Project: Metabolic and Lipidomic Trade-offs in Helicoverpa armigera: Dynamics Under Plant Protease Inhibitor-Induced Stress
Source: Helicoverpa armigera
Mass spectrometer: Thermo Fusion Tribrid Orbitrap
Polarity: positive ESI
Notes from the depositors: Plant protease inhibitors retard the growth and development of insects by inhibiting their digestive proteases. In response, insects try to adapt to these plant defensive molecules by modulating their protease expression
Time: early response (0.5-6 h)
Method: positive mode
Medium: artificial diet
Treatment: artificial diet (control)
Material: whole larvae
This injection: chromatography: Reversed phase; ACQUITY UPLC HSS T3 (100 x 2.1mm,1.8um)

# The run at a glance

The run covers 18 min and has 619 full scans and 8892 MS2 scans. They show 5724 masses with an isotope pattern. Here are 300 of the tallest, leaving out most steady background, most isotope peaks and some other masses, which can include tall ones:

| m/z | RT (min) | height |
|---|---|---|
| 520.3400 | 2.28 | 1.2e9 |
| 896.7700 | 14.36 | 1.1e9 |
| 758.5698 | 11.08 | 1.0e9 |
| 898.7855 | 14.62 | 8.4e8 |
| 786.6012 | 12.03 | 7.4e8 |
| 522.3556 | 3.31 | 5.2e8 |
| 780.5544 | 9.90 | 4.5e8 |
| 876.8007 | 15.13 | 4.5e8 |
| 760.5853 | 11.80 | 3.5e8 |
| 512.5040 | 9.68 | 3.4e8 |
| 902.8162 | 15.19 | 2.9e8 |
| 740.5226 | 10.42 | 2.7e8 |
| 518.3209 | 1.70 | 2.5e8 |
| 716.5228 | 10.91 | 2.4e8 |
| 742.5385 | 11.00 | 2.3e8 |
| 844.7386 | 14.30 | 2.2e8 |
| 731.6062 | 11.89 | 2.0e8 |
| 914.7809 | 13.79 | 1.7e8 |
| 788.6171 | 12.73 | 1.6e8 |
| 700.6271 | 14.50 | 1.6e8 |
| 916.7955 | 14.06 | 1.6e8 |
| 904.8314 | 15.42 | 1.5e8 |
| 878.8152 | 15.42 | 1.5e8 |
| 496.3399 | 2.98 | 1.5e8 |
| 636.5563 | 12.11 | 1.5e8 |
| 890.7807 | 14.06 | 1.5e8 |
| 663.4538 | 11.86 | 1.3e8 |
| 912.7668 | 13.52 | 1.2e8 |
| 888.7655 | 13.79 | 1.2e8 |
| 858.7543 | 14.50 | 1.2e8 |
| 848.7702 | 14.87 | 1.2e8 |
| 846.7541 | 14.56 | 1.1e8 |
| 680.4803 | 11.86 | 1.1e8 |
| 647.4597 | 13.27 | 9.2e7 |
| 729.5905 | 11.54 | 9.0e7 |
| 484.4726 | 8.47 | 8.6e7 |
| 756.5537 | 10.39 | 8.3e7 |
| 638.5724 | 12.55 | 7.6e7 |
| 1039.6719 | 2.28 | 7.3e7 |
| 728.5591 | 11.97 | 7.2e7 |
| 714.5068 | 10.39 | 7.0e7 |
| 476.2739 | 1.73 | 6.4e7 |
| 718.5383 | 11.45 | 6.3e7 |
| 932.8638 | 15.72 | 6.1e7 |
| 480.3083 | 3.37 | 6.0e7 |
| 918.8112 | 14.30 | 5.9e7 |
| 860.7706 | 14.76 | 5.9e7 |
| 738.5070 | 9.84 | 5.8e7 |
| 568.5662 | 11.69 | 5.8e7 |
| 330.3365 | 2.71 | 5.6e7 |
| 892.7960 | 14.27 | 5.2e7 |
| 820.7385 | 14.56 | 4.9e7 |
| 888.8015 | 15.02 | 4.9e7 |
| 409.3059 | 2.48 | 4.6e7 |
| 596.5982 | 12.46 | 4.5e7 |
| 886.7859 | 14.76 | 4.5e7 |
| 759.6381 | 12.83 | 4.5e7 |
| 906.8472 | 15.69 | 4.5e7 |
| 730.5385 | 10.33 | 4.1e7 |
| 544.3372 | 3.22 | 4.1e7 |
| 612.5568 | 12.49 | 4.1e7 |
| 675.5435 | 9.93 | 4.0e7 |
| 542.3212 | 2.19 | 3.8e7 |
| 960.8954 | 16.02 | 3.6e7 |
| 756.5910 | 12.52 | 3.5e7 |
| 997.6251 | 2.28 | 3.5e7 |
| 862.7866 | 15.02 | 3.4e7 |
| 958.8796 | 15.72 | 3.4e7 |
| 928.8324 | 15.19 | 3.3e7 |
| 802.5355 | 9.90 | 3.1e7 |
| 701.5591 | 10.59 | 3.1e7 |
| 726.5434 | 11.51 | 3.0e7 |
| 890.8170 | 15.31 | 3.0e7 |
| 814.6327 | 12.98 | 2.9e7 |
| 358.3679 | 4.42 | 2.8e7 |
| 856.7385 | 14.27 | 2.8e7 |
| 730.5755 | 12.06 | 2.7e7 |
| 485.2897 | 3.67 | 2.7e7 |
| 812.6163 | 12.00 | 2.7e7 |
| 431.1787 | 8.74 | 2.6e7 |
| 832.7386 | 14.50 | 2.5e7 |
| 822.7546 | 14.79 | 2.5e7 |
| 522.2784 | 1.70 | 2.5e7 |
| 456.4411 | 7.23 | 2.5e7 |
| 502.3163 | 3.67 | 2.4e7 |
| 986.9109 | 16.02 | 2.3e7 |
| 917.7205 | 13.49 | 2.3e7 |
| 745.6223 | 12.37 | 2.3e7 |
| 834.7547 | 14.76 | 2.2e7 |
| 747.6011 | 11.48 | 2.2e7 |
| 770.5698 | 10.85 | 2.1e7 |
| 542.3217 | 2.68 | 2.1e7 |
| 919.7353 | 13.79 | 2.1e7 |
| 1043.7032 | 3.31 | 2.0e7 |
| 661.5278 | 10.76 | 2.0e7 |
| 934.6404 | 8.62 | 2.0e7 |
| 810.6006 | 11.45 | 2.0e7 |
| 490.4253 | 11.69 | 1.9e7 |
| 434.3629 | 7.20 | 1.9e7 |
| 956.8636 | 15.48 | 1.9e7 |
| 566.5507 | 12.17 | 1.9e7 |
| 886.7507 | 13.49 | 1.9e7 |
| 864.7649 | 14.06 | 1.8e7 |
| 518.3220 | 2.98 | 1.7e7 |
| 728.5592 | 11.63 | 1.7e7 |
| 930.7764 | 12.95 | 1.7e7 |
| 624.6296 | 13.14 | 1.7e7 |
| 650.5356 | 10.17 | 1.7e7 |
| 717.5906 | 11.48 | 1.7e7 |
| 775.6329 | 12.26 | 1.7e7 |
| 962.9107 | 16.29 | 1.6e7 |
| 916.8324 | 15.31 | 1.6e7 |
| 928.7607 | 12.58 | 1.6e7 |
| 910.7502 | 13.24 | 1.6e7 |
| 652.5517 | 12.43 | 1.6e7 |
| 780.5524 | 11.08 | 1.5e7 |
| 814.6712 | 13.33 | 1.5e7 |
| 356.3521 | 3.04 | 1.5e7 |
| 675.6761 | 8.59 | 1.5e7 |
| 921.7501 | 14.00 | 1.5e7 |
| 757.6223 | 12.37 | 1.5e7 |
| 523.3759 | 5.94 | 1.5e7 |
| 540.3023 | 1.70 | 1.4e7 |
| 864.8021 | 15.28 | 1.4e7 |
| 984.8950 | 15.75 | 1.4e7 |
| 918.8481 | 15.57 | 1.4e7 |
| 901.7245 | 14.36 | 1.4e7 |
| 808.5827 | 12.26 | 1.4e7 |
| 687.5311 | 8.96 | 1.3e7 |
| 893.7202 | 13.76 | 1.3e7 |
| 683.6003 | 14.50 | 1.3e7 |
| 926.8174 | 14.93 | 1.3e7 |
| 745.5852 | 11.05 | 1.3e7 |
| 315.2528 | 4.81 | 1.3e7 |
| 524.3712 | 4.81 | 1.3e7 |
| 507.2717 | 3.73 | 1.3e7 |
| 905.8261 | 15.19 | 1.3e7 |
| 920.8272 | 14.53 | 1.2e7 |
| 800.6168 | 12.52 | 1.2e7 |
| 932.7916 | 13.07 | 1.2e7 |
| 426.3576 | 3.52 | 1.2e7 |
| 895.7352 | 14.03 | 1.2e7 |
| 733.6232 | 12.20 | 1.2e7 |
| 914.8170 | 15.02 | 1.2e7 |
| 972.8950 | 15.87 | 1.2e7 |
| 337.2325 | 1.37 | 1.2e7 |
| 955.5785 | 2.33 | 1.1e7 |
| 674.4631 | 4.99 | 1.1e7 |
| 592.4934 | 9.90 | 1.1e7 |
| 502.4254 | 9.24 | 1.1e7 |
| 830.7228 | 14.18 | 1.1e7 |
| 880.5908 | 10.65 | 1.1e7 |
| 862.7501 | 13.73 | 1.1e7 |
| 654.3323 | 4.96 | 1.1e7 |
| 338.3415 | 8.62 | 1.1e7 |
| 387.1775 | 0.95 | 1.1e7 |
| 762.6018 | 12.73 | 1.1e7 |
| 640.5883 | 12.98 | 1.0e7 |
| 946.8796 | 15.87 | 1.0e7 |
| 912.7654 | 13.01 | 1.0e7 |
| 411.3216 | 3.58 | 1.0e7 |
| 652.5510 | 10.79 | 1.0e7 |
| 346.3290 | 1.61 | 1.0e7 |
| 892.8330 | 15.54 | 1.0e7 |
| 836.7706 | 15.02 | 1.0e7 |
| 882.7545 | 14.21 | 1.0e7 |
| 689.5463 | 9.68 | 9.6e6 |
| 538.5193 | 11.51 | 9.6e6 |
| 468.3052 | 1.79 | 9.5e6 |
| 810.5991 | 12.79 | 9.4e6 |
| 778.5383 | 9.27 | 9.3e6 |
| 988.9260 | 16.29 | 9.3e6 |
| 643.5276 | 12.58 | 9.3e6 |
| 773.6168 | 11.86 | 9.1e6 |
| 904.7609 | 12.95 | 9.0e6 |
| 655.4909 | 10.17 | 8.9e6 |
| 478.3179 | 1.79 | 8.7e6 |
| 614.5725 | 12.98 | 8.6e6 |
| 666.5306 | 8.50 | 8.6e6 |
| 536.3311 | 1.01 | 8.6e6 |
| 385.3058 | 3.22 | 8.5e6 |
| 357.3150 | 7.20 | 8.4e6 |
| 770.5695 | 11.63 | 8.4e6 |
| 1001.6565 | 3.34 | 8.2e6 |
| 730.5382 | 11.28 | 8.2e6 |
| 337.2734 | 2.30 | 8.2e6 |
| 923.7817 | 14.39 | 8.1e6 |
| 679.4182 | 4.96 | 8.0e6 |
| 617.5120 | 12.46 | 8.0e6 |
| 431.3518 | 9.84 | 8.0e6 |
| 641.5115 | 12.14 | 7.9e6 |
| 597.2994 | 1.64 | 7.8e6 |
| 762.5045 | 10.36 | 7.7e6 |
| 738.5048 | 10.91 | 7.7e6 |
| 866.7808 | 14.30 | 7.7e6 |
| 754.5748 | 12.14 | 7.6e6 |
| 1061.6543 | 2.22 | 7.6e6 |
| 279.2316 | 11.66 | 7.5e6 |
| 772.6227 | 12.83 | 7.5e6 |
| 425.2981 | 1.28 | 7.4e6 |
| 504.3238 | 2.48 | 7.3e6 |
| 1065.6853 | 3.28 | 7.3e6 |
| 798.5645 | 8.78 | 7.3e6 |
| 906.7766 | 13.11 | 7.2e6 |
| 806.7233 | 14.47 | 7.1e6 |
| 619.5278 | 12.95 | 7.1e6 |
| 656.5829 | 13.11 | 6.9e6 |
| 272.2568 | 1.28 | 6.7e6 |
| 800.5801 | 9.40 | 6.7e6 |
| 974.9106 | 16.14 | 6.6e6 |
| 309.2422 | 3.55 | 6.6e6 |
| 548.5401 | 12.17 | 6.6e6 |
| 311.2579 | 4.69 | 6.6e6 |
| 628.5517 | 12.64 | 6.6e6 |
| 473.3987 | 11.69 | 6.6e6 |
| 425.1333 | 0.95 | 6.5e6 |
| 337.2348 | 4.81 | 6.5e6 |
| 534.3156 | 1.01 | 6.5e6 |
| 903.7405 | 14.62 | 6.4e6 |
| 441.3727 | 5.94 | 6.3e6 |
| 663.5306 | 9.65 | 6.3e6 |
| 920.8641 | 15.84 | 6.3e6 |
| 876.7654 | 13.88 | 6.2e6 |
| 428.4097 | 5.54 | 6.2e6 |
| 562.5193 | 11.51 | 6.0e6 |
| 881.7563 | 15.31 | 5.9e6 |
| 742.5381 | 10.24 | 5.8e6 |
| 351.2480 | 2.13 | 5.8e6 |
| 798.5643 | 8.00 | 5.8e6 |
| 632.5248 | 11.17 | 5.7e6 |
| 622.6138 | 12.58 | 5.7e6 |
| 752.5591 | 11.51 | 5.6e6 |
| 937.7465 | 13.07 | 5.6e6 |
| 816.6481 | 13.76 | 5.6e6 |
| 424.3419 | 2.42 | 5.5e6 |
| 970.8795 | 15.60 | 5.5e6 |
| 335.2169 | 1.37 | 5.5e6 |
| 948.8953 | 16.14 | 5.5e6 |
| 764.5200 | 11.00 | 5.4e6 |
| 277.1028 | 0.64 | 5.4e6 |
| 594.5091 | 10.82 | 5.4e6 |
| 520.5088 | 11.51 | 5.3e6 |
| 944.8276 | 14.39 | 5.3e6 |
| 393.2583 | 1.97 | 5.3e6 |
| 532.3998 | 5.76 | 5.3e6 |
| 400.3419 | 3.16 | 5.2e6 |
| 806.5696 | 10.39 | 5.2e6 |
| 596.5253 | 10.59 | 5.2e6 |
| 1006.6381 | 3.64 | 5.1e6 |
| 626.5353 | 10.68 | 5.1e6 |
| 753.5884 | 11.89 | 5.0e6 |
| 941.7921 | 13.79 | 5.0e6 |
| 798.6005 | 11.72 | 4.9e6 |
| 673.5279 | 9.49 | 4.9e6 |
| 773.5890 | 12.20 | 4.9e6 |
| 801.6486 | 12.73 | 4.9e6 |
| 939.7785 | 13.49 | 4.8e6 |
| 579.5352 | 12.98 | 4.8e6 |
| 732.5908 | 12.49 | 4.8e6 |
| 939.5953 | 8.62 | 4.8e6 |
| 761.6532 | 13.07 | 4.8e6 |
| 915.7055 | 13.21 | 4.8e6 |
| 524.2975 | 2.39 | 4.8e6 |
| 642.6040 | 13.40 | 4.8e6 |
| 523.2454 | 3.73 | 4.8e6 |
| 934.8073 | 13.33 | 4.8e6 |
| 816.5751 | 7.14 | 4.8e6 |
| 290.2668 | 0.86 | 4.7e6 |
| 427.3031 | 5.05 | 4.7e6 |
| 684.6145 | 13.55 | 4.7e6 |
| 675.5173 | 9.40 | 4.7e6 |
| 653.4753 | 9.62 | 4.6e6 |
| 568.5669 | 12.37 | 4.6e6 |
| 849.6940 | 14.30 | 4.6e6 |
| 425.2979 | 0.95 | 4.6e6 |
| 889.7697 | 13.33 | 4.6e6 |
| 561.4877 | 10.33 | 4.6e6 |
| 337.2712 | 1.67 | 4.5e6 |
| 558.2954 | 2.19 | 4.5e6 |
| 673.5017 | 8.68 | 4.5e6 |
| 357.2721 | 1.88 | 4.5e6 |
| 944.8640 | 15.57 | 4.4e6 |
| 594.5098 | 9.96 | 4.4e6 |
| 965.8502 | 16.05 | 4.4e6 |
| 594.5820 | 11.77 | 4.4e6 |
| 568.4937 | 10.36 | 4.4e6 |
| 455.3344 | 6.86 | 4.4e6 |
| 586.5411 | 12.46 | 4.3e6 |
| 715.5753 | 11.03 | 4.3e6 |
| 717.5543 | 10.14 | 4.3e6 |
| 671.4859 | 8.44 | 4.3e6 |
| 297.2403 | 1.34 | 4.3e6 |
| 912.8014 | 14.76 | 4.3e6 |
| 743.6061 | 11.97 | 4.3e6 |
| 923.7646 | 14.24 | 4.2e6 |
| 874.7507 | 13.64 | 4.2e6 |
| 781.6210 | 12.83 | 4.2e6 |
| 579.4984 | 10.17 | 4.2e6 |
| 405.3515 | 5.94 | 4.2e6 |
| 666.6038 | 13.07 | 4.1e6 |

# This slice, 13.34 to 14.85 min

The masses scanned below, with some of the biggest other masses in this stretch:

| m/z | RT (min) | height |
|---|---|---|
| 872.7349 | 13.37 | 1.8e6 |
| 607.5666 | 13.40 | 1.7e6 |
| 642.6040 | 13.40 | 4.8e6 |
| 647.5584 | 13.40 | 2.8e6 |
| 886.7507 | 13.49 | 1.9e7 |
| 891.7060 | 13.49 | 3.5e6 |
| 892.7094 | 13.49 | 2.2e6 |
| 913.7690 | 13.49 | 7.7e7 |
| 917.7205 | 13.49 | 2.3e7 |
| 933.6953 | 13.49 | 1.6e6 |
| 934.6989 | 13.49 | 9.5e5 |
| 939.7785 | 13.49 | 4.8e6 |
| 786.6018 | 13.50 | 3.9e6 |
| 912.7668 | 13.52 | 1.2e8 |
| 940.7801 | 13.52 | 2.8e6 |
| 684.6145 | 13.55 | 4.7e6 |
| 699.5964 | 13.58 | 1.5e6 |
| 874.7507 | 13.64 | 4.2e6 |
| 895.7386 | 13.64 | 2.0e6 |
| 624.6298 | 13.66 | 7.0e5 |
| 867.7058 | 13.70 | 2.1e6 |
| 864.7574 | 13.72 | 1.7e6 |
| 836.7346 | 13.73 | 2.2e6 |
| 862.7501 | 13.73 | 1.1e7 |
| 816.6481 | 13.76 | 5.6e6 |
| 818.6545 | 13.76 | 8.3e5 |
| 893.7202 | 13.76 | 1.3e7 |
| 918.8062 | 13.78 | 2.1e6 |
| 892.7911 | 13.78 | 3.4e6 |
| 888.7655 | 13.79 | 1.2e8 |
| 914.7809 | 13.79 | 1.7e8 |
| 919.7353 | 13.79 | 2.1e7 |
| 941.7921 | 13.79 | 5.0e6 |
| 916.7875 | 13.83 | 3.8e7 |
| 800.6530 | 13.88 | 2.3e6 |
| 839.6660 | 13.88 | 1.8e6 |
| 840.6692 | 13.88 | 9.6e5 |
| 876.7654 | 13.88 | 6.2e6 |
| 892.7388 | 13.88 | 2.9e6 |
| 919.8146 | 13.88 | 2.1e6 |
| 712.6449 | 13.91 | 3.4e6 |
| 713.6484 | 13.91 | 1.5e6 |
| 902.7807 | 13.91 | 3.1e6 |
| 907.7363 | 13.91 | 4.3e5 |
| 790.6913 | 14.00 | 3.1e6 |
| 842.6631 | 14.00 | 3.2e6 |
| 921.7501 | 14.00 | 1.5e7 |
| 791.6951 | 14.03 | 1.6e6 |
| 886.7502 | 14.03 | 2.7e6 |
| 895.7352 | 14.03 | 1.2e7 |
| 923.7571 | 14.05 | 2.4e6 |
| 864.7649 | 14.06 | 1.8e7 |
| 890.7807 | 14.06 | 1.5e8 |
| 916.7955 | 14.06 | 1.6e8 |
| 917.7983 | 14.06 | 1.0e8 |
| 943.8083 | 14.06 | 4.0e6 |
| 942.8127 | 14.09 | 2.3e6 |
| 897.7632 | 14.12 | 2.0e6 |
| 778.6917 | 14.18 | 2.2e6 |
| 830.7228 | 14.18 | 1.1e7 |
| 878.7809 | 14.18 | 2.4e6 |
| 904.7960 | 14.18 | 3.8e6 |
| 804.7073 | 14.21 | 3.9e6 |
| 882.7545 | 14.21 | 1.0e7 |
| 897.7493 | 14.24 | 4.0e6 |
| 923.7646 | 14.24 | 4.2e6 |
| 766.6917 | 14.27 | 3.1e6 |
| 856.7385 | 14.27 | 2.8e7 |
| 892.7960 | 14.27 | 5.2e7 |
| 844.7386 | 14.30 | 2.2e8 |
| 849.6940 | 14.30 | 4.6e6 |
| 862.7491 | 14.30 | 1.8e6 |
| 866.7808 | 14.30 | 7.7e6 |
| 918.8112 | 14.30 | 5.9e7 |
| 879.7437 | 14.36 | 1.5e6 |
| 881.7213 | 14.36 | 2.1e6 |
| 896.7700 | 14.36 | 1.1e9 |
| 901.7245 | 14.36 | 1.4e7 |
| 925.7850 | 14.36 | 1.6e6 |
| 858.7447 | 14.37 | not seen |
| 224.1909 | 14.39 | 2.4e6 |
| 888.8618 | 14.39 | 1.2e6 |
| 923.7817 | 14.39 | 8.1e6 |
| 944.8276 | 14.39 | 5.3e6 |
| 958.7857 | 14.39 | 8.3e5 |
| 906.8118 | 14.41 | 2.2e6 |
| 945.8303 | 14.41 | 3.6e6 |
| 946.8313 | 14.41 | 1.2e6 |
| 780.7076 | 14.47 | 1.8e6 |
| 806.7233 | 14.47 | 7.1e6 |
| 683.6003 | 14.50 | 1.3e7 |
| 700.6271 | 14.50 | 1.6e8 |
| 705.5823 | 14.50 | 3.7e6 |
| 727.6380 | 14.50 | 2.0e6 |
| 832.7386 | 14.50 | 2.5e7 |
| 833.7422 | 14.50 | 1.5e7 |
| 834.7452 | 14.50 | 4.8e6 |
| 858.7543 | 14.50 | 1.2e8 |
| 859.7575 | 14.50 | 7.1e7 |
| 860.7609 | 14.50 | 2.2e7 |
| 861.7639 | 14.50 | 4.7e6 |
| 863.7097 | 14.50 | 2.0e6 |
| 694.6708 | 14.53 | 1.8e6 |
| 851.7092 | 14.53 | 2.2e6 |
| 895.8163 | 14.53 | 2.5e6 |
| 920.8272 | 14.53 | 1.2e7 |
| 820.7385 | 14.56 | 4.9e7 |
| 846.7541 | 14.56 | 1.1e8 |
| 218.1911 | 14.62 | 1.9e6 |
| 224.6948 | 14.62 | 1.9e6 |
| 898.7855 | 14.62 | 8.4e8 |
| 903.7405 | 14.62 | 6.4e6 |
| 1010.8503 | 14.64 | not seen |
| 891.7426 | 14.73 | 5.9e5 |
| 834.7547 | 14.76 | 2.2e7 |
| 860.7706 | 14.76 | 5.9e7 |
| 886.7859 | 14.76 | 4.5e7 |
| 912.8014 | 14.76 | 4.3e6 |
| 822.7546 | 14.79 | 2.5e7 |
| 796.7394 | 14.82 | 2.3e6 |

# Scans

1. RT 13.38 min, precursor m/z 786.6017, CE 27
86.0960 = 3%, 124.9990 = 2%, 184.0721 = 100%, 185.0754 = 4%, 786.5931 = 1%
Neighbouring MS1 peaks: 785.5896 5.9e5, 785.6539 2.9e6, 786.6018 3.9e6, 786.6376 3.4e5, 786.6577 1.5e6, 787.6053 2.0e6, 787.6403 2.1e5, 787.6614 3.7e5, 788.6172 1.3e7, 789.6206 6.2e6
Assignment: Ion formula C44H85NO8P+; adduct and structure open. (p = 1.00).
Peaks: 184.0721 C5H15NO4P+ | 786.5931 precursor

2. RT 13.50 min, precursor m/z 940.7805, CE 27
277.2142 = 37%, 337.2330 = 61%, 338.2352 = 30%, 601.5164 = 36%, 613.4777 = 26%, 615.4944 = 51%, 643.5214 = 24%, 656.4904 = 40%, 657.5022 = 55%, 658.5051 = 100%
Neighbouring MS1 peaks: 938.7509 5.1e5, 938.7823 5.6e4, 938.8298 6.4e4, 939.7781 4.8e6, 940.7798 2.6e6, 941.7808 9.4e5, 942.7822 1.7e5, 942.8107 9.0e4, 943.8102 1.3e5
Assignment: Unassigned.

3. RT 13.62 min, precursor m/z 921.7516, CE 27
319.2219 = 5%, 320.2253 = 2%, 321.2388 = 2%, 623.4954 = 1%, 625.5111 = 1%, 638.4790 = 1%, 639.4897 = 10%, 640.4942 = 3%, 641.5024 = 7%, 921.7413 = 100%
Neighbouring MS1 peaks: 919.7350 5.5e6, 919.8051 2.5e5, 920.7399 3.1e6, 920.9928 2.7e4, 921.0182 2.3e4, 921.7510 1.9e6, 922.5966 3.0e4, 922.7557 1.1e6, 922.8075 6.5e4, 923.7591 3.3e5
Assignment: Ion formula probably C57H102NaO7+.
Peaks: 319.2219 C18H32NaO3+ | 321.2388 C18H34NaO3+ | 623.4954 C39H68NaO4+ | 625.5111 C39H70NaO4+ | 639.4897 C39H68NaO5+ | 921.7413 precursor

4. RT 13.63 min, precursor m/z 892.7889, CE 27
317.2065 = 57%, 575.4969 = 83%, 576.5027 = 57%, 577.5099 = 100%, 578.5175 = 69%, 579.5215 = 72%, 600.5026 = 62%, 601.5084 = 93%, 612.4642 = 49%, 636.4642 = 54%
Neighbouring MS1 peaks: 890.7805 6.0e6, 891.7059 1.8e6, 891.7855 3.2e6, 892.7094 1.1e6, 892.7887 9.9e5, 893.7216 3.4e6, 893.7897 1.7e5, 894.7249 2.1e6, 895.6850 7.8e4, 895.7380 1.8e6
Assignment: Ion formula C55H104NO7+; adduct and structure open. What was isolated is the M+2 isotope of that ion. The spectrum may be mixed.

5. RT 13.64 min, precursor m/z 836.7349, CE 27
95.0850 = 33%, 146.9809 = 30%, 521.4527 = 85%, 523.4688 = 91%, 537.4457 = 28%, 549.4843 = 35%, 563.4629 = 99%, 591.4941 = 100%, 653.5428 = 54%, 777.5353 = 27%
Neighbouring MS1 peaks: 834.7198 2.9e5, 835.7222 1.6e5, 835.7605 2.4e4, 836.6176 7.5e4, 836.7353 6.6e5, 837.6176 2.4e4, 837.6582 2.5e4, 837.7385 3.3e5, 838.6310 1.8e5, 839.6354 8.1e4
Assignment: Ion formula probably C51H98NO7+.
Peaks: 95.0850 C7H11+ | 521.4527 C33H61O4+ | 523.4688 C33H63O4+ | 549.4843 C35H65O4+ | 563.4629 C35H63O5+ | 591.4941 C37H67O5+

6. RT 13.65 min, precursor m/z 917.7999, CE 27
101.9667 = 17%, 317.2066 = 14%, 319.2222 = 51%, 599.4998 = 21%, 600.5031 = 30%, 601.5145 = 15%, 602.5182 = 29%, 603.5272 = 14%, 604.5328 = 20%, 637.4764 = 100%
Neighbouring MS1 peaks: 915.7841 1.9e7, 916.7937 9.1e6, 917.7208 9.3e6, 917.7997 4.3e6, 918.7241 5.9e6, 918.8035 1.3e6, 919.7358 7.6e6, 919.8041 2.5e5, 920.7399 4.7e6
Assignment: Ion formula C57H106NO7+; adduct and structure open. What was isolated is the M+1 isotope of that ion. The spectrum may be mixed.

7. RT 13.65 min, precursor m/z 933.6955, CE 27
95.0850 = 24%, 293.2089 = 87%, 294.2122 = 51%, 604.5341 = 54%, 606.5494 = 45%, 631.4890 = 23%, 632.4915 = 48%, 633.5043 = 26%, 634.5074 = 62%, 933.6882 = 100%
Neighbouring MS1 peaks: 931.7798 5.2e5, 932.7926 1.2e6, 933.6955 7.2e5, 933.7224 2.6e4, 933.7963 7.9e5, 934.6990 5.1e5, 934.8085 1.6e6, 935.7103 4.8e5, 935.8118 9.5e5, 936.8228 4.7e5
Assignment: Ion formula probably C57H98KO7+. The spectrum may be mixed.
Peaks: 95.0850 C7H11+ | 293.2089 C18H29O3+ | 631.4890 C39H67O6+ | 632.4915 C41H69KO2+• | 633.5043 C39H69O6+ | 933.6882 precursor

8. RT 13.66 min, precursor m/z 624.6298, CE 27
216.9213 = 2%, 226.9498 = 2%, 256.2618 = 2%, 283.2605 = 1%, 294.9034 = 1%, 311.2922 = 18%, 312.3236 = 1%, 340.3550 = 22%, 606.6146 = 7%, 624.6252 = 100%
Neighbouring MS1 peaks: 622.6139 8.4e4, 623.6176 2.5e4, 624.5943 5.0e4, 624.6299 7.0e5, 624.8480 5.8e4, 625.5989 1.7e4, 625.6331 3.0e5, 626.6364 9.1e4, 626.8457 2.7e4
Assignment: C40H82NO3+; most likely C40H81NO3 as [M+H]+. No structure assigned. (p = 0.95).
Peaks: 256.2618 C16H34NO+ | 283.2605 C18H35O2+ | 311.2922 C20H39O2+ | 312.3236 C20H42NO+ | 340.3550 C22H46NO+ | 606.6146 C40H80NO2+ | 624.6252 precursor

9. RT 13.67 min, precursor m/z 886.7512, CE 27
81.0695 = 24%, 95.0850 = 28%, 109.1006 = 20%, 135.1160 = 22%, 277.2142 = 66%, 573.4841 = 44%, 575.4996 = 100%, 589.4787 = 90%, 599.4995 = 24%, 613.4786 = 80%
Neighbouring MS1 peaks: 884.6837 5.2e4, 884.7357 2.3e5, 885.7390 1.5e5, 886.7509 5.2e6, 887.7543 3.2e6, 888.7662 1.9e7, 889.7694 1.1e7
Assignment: Ion formula probably C55H100NO7+.
Peaks: 81.0695 C6H9+ | 95.0850 C7H11+ | 109.1006 C8H13+ | 135.1160 C10H15+ | 277.2142 C18H29O2+ | 573.4841 C37H65O4+ | 575.4996 C37H67O4+ | 589.4787 C37H65O5+ | 599.4995 C39H67O4+ | 613.4786 C39H65O5+

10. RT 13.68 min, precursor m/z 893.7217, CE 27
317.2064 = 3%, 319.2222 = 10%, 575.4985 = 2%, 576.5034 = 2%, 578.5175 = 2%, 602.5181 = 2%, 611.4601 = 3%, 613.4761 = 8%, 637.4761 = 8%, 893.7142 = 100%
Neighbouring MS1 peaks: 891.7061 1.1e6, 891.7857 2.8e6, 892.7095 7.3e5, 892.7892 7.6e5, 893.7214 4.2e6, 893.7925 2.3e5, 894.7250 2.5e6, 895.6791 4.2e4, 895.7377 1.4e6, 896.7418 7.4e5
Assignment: Ion formula probably C55H98NaO7+.
Peaks: 317.2064 C18H30NaO3+ | 319.2222 C18H32NaO3+ | 611.4601 C37H64NaO5+ | 613.4761 C37H66NaO5+ | 637.4761 C39H66NaO5+ | 893.7142 precursor

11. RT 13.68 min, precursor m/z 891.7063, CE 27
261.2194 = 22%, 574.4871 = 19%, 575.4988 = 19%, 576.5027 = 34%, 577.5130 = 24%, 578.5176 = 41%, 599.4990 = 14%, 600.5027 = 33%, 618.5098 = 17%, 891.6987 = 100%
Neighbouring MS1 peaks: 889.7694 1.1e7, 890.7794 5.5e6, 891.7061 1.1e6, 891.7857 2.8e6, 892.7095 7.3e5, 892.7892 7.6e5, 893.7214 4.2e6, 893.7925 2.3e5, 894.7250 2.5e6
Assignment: Ion formula probably C55H96NaO7+. (p = 0.87) Likely class: Glycerolipids. The spectrum may be mixed.
Peaks: 261.2194 C18H29O+ | 577.5130 C35H70NaO4+ | 891.6987 precursor

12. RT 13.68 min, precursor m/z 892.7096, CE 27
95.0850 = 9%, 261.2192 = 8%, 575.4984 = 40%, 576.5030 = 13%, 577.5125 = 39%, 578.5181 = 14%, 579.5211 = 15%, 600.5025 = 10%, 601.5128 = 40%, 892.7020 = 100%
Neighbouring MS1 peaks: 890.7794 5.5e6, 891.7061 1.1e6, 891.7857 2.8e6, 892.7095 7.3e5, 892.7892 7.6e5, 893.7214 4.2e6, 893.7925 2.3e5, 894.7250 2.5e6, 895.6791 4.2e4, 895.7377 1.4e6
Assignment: Ion formula probably C55H96NaO7+. The spectrum may be mixed.

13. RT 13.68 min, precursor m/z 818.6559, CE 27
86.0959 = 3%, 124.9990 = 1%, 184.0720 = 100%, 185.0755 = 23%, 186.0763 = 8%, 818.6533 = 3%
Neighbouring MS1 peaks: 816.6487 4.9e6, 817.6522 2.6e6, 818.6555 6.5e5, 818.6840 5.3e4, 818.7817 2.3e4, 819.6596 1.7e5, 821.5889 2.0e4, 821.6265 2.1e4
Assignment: Lipid PC 38:1 (C46H90NO8P, [M+H]+); chains and positions are not fixed. What was isolated is the M+2 isotope of that ion. (p = 0.92)

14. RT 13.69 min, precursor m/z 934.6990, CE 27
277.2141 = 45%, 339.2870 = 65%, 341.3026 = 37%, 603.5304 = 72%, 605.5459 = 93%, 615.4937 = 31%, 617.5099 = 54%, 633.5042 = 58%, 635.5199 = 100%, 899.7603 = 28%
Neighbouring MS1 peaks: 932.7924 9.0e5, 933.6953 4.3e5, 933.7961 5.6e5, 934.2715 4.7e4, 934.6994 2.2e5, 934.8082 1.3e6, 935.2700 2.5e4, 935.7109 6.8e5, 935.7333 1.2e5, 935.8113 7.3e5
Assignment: Unassigned. The spectrum may be mixed.

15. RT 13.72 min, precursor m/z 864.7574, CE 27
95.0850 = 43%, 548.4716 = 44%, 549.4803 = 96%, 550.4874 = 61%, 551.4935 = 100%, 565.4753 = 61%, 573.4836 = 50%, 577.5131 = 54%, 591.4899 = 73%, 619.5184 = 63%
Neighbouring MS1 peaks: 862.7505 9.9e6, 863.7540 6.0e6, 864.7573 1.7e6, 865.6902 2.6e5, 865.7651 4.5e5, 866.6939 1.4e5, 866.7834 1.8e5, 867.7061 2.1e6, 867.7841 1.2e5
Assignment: Ion formula probably C53H100NO7+. What was isolated is the M+2 isotope of that ion.

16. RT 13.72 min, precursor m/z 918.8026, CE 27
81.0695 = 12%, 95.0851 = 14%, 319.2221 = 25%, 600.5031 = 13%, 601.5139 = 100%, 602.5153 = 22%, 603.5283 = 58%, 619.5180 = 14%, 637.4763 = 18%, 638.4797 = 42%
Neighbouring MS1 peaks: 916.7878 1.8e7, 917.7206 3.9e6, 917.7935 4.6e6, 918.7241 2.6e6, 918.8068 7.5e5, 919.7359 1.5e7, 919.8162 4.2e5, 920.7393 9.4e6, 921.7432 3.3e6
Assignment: Ion formula probably C57H106NO7+. What was isolated is the M+2 isotope of that ion. The spectrum may be mixed.

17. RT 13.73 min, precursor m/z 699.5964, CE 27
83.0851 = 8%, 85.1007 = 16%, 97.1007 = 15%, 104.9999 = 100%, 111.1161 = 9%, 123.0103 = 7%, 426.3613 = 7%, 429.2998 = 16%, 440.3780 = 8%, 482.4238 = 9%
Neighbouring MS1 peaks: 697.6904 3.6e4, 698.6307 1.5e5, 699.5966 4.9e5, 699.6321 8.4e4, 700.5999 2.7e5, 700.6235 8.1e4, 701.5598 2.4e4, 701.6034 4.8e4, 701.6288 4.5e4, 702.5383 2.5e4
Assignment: Ion formula probably C42H83O5S+. (p = 0.58).
Ranked candidates for C42H82O5S [M+H]+: octadecyl 3-(3-octadecoxy-3-oxopropyl)sulfinylpropanoate, CCCCCCCCCCCCCCCCCCOC(=O)CCS(=O)CCC(=O)OCCCCCCCCCCCCCCCCCC (0.23) | CC(C)CCCCCCCCCCCCCCCOC(=O)CC[S+]([O-])CCC(=O)OCCCCCCCCCCCCCCCC(C)C (in silico) (0.03) | something else (0.74)
Peaks: 83.0851 C6H11+ | 85.1007 C6H13+ | 97.1007 C7H13+ | 104.9999 C3H5O2S+ | 111.1161 C8H15+ | 123.0103 C3H7O3S+ | 429.2998 C24H45O4S+

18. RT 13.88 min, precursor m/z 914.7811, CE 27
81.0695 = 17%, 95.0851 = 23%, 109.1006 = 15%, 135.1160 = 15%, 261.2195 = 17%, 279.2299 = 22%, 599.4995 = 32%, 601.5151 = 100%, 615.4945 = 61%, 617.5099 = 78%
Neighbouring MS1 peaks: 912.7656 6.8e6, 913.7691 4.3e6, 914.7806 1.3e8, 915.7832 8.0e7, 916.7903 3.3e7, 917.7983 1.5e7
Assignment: Ion formula probably C57H104NO7+.
Peaks: 81.0695 C6H9+ | 95.0851 C7H11+ | 109.1006 C8H13+ | 135.1160 C10H15+ | 261.2195 C18H29O+ | 279.2299 C18H31O2+ | 599.4995 C39H67O4+ | 601.5151 C39H69O4+ | 615.4945 C39H67O5+ | 617.5099 C39H69O5+

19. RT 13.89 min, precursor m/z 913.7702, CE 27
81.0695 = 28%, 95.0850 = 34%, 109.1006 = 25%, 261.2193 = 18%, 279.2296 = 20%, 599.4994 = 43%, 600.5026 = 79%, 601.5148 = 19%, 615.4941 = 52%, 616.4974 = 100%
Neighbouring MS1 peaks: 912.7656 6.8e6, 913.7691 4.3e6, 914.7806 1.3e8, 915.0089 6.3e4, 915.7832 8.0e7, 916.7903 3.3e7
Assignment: Ion formula probably C57H102NO7+. (p = 0.89) Likely class: Glycerolipids. What was isolated is the M+1 isotope of that ion.

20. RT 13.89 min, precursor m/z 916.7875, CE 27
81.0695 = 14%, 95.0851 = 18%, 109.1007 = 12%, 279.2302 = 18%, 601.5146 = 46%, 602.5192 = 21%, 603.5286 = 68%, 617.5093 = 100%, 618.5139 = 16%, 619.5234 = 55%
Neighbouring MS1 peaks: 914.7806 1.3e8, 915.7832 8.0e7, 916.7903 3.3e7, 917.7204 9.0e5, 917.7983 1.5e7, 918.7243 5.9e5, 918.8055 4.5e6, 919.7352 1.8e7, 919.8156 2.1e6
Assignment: Ion formula probably C57H104NO7+.

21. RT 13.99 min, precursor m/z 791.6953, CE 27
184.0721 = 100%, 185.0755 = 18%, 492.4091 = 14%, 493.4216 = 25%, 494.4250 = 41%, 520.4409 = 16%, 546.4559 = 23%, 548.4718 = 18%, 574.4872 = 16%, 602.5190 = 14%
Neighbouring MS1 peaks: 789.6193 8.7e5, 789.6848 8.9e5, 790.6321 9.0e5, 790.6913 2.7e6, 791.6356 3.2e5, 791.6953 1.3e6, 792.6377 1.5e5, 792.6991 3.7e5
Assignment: No annotation.

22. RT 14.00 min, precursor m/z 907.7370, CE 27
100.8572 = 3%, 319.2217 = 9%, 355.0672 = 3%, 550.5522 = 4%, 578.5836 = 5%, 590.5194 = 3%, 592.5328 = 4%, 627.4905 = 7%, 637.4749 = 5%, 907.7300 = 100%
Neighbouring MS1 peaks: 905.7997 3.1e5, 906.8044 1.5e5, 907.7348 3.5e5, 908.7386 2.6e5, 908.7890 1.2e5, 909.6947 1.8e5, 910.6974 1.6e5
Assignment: Ion formula C56H100NaO7+; adduct and structure open. Another ion of the same compound would help confirm this.

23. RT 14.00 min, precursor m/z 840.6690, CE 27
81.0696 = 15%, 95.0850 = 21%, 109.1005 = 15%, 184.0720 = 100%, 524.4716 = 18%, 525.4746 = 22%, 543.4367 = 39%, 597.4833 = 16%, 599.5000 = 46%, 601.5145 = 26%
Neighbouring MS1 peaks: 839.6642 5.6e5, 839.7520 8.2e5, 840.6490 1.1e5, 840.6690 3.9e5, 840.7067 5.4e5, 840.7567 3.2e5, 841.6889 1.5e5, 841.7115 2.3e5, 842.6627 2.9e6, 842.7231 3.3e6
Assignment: Low-mass fragments fit 109.1005 C8H13+, 95.0850 C7H11+, 81.0696 C6H9+. The spectrum may be mixed.

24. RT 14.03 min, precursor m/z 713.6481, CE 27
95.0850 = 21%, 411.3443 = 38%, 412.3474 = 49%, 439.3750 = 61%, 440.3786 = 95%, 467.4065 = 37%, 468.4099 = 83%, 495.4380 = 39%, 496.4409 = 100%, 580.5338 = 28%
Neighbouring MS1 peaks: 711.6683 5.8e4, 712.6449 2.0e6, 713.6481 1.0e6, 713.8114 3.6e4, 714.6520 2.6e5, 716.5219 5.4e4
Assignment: Ion formula C43H86NO6+; adduct and structure open. What was isolated is the M+1 isotope of that ion.

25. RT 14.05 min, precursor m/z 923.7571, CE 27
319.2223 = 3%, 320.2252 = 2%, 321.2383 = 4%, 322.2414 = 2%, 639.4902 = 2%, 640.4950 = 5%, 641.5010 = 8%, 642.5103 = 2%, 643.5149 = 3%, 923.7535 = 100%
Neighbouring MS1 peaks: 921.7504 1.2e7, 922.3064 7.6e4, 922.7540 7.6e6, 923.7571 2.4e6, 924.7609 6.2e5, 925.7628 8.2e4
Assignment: Ion formula probably C57H102NaO7+. What was isolated is the M+2 isotope of that ion.

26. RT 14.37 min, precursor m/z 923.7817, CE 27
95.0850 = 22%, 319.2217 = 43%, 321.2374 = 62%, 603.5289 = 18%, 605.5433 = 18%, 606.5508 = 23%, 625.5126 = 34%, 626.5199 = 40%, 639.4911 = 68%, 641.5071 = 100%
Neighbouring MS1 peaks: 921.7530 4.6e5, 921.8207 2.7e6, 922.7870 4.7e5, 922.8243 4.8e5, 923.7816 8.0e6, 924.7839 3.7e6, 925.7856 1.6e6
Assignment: Ion formula probably C58H103N2O6+. Another ion of the same compound would help confirm this. (p = 0.61).
Peaks: 95.0850 C7H11+ | 319.2217 C15H31N2O5+ | 321.2374 C15H33N2O5+ | 605.5433 C34H73N2O6+ | 625.5126 C36H69N2O6+

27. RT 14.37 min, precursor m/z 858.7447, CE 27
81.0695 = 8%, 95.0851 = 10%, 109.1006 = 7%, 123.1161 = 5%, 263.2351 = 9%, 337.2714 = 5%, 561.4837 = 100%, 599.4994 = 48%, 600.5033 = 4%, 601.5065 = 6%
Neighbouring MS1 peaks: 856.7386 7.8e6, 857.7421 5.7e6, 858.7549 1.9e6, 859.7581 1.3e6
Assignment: Ion formula probably C54H98NO6+.

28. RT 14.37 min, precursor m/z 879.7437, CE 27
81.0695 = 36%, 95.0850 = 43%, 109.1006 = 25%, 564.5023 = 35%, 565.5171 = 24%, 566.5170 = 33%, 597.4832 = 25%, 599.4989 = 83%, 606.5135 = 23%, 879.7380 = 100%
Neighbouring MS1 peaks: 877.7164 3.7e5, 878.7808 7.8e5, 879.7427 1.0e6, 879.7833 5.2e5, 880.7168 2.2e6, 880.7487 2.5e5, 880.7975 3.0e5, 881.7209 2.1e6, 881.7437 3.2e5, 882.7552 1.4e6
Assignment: Ion formula probably C57H99O6+.
Peaks: 81.0695 C6H9+ | 95.0850 C7H11+ | 109.1006 C8H13+ | 565.5171 C36H69O4+ | 597.4832 C39H65O4+ | 599.4989 C39H67O4+ | 879.7380 precursor

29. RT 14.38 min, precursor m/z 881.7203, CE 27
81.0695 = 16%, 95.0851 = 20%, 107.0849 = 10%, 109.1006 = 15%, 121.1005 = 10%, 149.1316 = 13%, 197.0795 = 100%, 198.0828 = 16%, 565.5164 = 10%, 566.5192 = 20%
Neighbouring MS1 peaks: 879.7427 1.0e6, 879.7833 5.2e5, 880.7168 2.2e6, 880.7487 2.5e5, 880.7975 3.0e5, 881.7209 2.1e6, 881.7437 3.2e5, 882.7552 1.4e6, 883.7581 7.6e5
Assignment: Low-mass fragments fit 149.1316 C11H17+, 121.1005 C9H13+, 109.1006 C8H13+, 107.0849 C8H11+, 95.0851 C7H11+, 81.0695 C6H9+.

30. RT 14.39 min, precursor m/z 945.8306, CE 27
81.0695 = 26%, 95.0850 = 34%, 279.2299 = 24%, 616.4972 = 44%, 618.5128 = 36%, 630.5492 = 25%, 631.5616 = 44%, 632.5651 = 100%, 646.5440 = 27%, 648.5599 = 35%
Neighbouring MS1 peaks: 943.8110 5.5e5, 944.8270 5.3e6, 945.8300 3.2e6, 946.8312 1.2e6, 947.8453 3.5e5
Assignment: Ion formula C59H110NO7+; adduct and structure open. (p = 0.93) Likely class: Glycerolipids. What was isolated is the M+1 isotope of that ion.

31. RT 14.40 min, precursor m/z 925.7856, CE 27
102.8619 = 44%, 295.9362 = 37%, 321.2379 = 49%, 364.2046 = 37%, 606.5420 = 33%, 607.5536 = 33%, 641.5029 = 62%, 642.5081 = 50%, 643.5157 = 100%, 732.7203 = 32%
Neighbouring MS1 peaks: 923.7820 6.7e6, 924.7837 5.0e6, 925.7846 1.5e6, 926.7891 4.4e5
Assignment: Ion formula probably C57H106NaO7+. Another ion of the same compound would help confirm this.

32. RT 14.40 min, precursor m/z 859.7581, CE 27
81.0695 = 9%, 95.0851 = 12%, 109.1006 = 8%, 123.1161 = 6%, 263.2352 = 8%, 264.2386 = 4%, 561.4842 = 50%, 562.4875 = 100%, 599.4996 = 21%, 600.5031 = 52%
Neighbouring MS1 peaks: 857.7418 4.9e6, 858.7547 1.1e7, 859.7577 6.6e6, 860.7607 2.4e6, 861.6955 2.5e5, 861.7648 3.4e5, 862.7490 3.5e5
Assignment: Ion formula C54H100NO6+; adduct and structure open. What was isolated is the M+1 isotope of that ion.

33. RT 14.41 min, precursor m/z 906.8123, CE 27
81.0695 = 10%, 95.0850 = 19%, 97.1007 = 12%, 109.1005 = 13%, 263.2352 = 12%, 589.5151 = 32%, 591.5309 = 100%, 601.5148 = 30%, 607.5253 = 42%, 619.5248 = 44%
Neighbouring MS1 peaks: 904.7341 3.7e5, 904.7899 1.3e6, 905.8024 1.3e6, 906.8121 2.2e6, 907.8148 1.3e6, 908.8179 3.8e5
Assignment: Ion formula probably C56H108NO7+.
Peaks: 81.0695 C6H9+ | 95.0850 C7H11+ | 97.1007 C7H13+ | 109.1005 C8H13+ | 263.2352 C18H31O+ | 589.5151 C38H69O4+ | 591.5309 C38H71O4+ | 607.5253 C38H71O5+ | 619.5248 C39H71O5+

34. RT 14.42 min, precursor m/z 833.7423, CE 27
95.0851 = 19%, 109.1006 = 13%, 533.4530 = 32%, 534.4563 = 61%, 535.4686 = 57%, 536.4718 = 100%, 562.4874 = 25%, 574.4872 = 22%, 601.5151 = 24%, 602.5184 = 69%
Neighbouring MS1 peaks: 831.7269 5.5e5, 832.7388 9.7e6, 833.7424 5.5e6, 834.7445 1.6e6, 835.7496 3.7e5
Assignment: Ion formula C52H98NO6+; adduct and structure open. What was isolated is the M+1 isotope of that ion.

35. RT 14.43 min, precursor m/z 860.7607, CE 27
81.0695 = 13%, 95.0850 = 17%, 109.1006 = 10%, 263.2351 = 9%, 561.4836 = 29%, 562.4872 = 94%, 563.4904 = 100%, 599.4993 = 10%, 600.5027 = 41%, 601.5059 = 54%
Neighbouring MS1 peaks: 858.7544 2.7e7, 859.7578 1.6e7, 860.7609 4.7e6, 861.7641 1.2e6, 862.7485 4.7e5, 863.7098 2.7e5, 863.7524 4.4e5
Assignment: Ion formula C54H100NO6+; adduct and structure open. What was isolated is the M+2 isotope of that ion.

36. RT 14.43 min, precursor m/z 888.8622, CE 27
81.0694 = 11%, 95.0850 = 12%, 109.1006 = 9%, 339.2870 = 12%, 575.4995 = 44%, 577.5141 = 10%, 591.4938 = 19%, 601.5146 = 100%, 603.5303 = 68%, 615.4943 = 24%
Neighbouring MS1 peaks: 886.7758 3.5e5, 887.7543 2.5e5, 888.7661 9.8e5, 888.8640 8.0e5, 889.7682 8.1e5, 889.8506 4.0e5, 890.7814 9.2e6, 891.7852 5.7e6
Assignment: Low-mass fragments fit 109.1006 C8H13+, 95.0850 C7H11+, 81.0694 C6H9+. The spectrum may be mixed.

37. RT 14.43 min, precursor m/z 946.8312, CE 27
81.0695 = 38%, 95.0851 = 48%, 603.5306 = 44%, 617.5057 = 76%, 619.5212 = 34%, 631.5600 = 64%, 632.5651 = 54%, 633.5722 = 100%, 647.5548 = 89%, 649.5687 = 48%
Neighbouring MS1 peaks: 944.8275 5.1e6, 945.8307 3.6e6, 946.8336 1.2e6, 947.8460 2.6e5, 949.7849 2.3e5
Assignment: Ion formula probably C59H110NO7+. What was isolated is the M+2 isotope of that ion. (p = 0.79)

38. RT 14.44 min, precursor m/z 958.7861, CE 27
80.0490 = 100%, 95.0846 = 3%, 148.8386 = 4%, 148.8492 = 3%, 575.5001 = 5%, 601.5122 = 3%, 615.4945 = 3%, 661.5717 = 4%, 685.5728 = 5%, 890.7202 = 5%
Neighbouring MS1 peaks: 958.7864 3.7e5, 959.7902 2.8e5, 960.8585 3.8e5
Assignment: Ion formula probably C62H104NO6+. This scan alone may not settle the call. (p = 0.75).
Peaks: 575.5001 C37H67O4+ | 661.5717 C42H77O5+ | 685.5728 C44H77O5+ | 890.7202 C57H96NO6+

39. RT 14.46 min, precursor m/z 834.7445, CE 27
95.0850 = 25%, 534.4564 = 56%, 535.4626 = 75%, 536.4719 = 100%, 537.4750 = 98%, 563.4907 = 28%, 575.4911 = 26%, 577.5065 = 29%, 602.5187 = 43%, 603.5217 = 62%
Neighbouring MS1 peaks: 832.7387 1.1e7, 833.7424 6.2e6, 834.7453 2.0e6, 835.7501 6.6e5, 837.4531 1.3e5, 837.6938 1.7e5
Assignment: Low-mass fragments fit 95.0850 C7H11+.

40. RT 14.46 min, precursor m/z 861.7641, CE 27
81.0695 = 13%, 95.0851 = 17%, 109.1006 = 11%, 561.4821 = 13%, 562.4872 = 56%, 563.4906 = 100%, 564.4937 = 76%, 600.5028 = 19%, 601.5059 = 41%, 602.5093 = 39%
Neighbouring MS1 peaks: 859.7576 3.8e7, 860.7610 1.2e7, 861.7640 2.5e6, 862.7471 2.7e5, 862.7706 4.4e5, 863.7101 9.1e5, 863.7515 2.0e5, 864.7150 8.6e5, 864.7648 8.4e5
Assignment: Ion formula C53H101N2O6+; adduct and structure open. Another ion of the same compound would help confirm this. (p = 0.90).
Peaks: 81.0695 C6H9+ | 95.0851 C7H11+ | 109.1006 C8H13+ | 561.4821 C31H65N2O6+ | 564.4937 C35H66NO4+ | 602.5093 C38H68NO4+

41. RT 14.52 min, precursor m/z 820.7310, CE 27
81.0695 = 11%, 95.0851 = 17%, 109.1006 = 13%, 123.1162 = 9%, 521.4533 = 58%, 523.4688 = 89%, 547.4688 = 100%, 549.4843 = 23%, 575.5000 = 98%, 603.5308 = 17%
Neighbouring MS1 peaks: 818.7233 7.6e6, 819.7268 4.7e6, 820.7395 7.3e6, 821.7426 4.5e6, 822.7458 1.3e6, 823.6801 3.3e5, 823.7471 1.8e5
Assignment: Low-mass fragments fit 123.1162 C9H15+, 109.1006 C8H13+, 95.0851 C7H11+, 81.0695 C6H9+.

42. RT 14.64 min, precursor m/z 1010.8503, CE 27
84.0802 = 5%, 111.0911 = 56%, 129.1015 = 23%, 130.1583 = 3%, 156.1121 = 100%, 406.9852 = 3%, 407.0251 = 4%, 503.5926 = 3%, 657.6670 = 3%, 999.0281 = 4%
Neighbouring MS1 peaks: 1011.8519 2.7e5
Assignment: Low-mass fragments fit 156.1121 C7H14N3O+, 129.1015 C6H13N2O+, 111.0911 C6H11N2+, 84.0802 C5H10N+.

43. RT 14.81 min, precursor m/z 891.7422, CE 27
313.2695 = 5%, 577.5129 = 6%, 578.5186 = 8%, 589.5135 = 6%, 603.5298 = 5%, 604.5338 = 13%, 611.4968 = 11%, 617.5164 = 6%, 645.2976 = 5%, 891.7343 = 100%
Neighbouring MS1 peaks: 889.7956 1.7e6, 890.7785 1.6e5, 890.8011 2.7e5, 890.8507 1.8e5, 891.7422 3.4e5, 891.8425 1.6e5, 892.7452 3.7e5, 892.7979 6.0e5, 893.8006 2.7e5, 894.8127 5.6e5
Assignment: Ion formula probably C56H100NaO6+. Another ion of the same compound would help confirm this.

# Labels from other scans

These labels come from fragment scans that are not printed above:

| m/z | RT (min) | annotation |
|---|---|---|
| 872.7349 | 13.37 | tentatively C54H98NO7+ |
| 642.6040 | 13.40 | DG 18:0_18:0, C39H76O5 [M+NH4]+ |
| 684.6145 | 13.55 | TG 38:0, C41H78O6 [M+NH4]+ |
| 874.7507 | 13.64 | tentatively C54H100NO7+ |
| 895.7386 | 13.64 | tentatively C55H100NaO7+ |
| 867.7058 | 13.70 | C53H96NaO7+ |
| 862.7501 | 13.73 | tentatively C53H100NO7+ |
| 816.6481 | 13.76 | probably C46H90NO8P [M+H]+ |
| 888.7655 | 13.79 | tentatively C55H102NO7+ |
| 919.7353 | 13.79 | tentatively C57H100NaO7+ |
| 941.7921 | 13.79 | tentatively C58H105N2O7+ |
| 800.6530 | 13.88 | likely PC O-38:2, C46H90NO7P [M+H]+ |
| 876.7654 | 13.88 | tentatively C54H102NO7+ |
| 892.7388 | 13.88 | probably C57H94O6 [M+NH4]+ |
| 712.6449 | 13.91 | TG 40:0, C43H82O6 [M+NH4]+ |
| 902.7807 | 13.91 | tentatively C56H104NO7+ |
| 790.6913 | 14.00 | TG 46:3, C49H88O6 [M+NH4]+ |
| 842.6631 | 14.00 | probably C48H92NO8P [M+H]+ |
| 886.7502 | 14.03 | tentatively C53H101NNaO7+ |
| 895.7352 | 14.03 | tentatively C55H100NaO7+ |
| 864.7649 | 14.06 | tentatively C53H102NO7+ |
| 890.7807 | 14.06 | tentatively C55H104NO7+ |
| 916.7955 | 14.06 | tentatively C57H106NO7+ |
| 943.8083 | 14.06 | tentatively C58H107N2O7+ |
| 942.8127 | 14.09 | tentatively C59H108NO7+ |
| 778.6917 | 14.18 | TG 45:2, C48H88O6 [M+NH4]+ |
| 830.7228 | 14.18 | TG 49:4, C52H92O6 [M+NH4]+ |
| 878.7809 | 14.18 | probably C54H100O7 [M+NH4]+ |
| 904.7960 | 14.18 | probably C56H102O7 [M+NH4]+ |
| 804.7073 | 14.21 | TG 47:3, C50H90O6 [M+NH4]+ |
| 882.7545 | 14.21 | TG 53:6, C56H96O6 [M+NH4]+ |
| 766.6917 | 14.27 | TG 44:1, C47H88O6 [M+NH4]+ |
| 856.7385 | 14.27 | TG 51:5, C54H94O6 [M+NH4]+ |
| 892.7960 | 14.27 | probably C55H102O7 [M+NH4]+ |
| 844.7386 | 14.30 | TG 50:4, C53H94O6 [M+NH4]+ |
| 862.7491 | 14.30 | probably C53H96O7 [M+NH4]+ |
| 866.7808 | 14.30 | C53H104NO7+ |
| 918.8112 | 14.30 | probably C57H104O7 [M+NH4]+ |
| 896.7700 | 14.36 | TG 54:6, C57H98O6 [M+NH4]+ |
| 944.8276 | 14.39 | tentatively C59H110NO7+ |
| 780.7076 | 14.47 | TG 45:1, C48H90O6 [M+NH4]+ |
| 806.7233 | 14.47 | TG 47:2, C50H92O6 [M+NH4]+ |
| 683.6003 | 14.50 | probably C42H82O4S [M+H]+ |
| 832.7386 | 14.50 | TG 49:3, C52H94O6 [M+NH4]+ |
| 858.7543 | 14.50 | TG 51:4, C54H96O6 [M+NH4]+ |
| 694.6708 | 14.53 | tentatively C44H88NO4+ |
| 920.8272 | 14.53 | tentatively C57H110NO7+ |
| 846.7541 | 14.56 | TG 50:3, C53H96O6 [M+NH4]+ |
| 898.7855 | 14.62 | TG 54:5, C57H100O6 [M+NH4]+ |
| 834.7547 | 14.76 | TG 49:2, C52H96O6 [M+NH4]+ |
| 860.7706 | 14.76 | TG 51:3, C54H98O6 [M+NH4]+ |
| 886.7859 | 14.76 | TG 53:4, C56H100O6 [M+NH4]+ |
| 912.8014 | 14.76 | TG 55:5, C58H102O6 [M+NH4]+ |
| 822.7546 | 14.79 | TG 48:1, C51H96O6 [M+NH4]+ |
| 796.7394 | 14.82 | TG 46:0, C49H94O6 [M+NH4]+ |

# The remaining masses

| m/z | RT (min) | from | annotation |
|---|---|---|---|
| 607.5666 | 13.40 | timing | probably [M+H-H2O]+ of the molecule that gives 642.6040 (DG 18:0_18:0) |
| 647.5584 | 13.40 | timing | probably [M+Na]+ of the molecule that gives 642.6040 (DG 18:0_18:0) |
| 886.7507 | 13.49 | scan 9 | tentatively C55H100NO7+ |
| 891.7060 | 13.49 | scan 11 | tentatively C55H96NaO7+ (the spectrum may be mixed) |
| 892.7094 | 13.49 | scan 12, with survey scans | probably an isotope peak of 891.7060 |
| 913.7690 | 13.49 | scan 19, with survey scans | probably an isotope peak of 912.7668 |
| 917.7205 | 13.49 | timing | probably [M+Na]+ of the molecule that gives 933.6953 (tentatively C57H98O7) |
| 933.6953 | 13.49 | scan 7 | tentatively C57H98KO7+ (the spectrum may be mixed), which with 917.7205 and 912.7668 fits [M+K]+ of C57H98O7 |
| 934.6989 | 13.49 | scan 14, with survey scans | probably an isotope peak of 933.6953 |
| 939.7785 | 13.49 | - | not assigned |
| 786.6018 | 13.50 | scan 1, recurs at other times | C44H85NO8P+ (perhaps background, or a peak's tail) |
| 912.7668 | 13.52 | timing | probably [M+NH4]+ of the molecule that gives 933.6953 (tentatively C57H98O7) |
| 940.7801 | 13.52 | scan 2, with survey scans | probably an isotope peak of 939.7785 |
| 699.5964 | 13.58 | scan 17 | tentatively C42H83O5S+ |
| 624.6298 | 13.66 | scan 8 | probably C40H81NO3 [M+H]+ |
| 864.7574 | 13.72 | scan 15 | perhaps an isotope peak of C53H100NO7+ |
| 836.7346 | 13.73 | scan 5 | tentatively C51H98NO7+ |
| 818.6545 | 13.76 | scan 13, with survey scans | probably an isotope peak of 816.6481 |
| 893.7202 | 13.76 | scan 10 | tentatively C55H98NaO7+ |
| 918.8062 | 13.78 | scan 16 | perhaps an isotope peak of C57H106NO7+ |
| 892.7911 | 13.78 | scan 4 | perhaps an isotope peak of C55H104NO7+ |
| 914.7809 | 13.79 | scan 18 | tentatively C57H104NO7+ |
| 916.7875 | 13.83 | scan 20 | perhaps an isotope peak of C57H104NO7+ |
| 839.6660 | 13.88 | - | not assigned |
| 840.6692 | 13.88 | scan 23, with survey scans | probably an isotope peak of 839.6660 |
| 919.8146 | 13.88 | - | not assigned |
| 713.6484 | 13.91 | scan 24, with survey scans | probably an isotope peak of 712.6449 |
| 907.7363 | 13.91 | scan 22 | probably C56H100NaO7+ |
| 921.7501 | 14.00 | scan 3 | tentatively C57H102NaO7+ |
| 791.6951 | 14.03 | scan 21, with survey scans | probably an isotope peak of 790.6913 |
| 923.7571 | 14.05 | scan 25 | perhaps an isotope peak of C57H102NaO7+ |
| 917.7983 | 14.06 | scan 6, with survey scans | probably an isotope peak of 916.7955 |
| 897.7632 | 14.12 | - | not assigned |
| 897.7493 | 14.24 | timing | probably [M+Na]+ of the molecule that gives 892.7960 (C55H102O7) |
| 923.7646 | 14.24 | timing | probably [M+Na]+ of the molecule that gives 918.8112 (C57H104O7) |
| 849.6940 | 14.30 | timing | probably [M+Na]+ of the molecule that gives 844.7386 (TG 50:4) |
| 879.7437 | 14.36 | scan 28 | tentatively C57H99O6+ |
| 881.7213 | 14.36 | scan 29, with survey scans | probably an isotope peak of 880.7175 |
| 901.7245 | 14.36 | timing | probably [M+Na]+ of the molecule that gives 896.7700 (TG 54:6) |
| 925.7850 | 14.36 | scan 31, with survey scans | probably an isotope peak of 923.7817, and not the ion that its scan alone suggests |
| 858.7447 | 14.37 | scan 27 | perhaps an isotope peak of C54H98NO6+ (not in the survey scan, so doubtful) |
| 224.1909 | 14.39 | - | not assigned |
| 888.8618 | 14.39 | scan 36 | not assigned |
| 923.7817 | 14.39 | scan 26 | tentatively C58H103N2O6+ |
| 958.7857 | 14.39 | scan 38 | tentatively C62H104NO6+ |
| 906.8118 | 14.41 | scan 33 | tentatively C56H108NO7+ |
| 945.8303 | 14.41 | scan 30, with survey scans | probably an isotope peak of 944.8276 |
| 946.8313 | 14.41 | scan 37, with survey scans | probably an isotope peak of 944.8276 |
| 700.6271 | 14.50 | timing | probably [M+NH4]+ of the molecule that gives 683.6003 (C42H82O4S) |
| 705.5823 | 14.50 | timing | probably [M+Na]+ of the molecule that gives 683.6003 (C42H82O4S) |
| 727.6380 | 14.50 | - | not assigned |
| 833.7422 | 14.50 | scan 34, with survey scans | probably an isotope peak of 832.7386 |
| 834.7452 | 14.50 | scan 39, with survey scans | probably an isotope peak of 832.7386 |
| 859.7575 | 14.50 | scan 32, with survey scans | probably an isotope peak of 858.7543 |
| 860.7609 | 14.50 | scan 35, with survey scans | probably an isotope peak of 858.7543 |
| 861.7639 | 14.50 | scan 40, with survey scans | probably an isotope peak of 858.7543, and not the ion that its scan alone suggests |
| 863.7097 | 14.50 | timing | probably [M+Na]+ of the molecule that gives 858.7543 (TG 51:4) |
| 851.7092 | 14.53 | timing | probably [M+Na]+ of the molecule that gives 846.7541 (TG 50:3) |
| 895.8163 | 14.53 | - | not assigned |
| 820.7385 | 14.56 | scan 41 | not assigned |
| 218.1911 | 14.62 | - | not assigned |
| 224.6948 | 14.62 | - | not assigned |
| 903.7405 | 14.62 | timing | probably [M+Na]+ of the molecule that gives 898.7855 (TG 54:5) |
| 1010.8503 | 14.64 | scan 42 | not assigned |
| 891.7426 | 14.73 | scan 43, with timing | probably [M+Na]+ of the molecule that gives 886.7859 (TG 53:4) |

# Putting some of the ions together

- At 13.40 min, 3 masses probably come from one molecule, DG 18:0_18:0 (C39H76O5): 642.6040 [M+NH4]+, 647.5584 [M+Na]+ and 607.5666 [M+H-H2O]+.
- At 13.49 min, 3 masses probably come from one molecule, C57H98O7: 933.6953 [M+K]+, 917.7205 [M+Na]+ and 912.7668 [M+NH4]+.
- At 14.27 min, 2 masses probably come from one molecule, C55H102O7: 892.7960 [M+NH4]+ and 897.7493 [M+Na]+.
- At 14.30 min, 2 masses probably come from one molecule, TG 50:4 (C53H94O6): 844.7386 [M+NH4]+ and 849.6940 [M+Na]+.
- At 14.30 min, 2 masses probably come from one molecule, C57H104O7: 918.8112 [M+NH4]+ and 923.7646 [M+Na]+.
- At 14.36 min, 2 masses probably come from one molecule, TG 54:6 (C57H98O6): 896.7700 [M+NH4]+ and 901.7245 [M+Na]+.
- At 14.50 min, 2 masses probably come from one molecule, TG 51:4 (C54H96O6): 858.7543 [M+NH4]+ and 863.7097 [M+Na]+.
- At 14.50 min, 3 masses probably come from one molecule, C42H82O4S: 683.6003 [M+H]+, 705.5823 [M+Na]+ and 700.6271 [M+NH4]+.
- At 14.56 min, 2 masses probably come from one molecule, TG 50:3 (C53H96O6): 846.7541 [M+NH4]+ and 851.7092 [M+Na]+.
- At 14.62 min, 2 masses probably come from one molecule, TG 54:5 (C57H100O6): 898.7855 [M+NH4]+ and 903.7405 [M+Na]+.
- At 14.76 min, 2 masses probably come from one molecule, TG 53:4 (C56H100O6): 886.7859 [M+NH4]+ and 891.7426 [M+Na]+.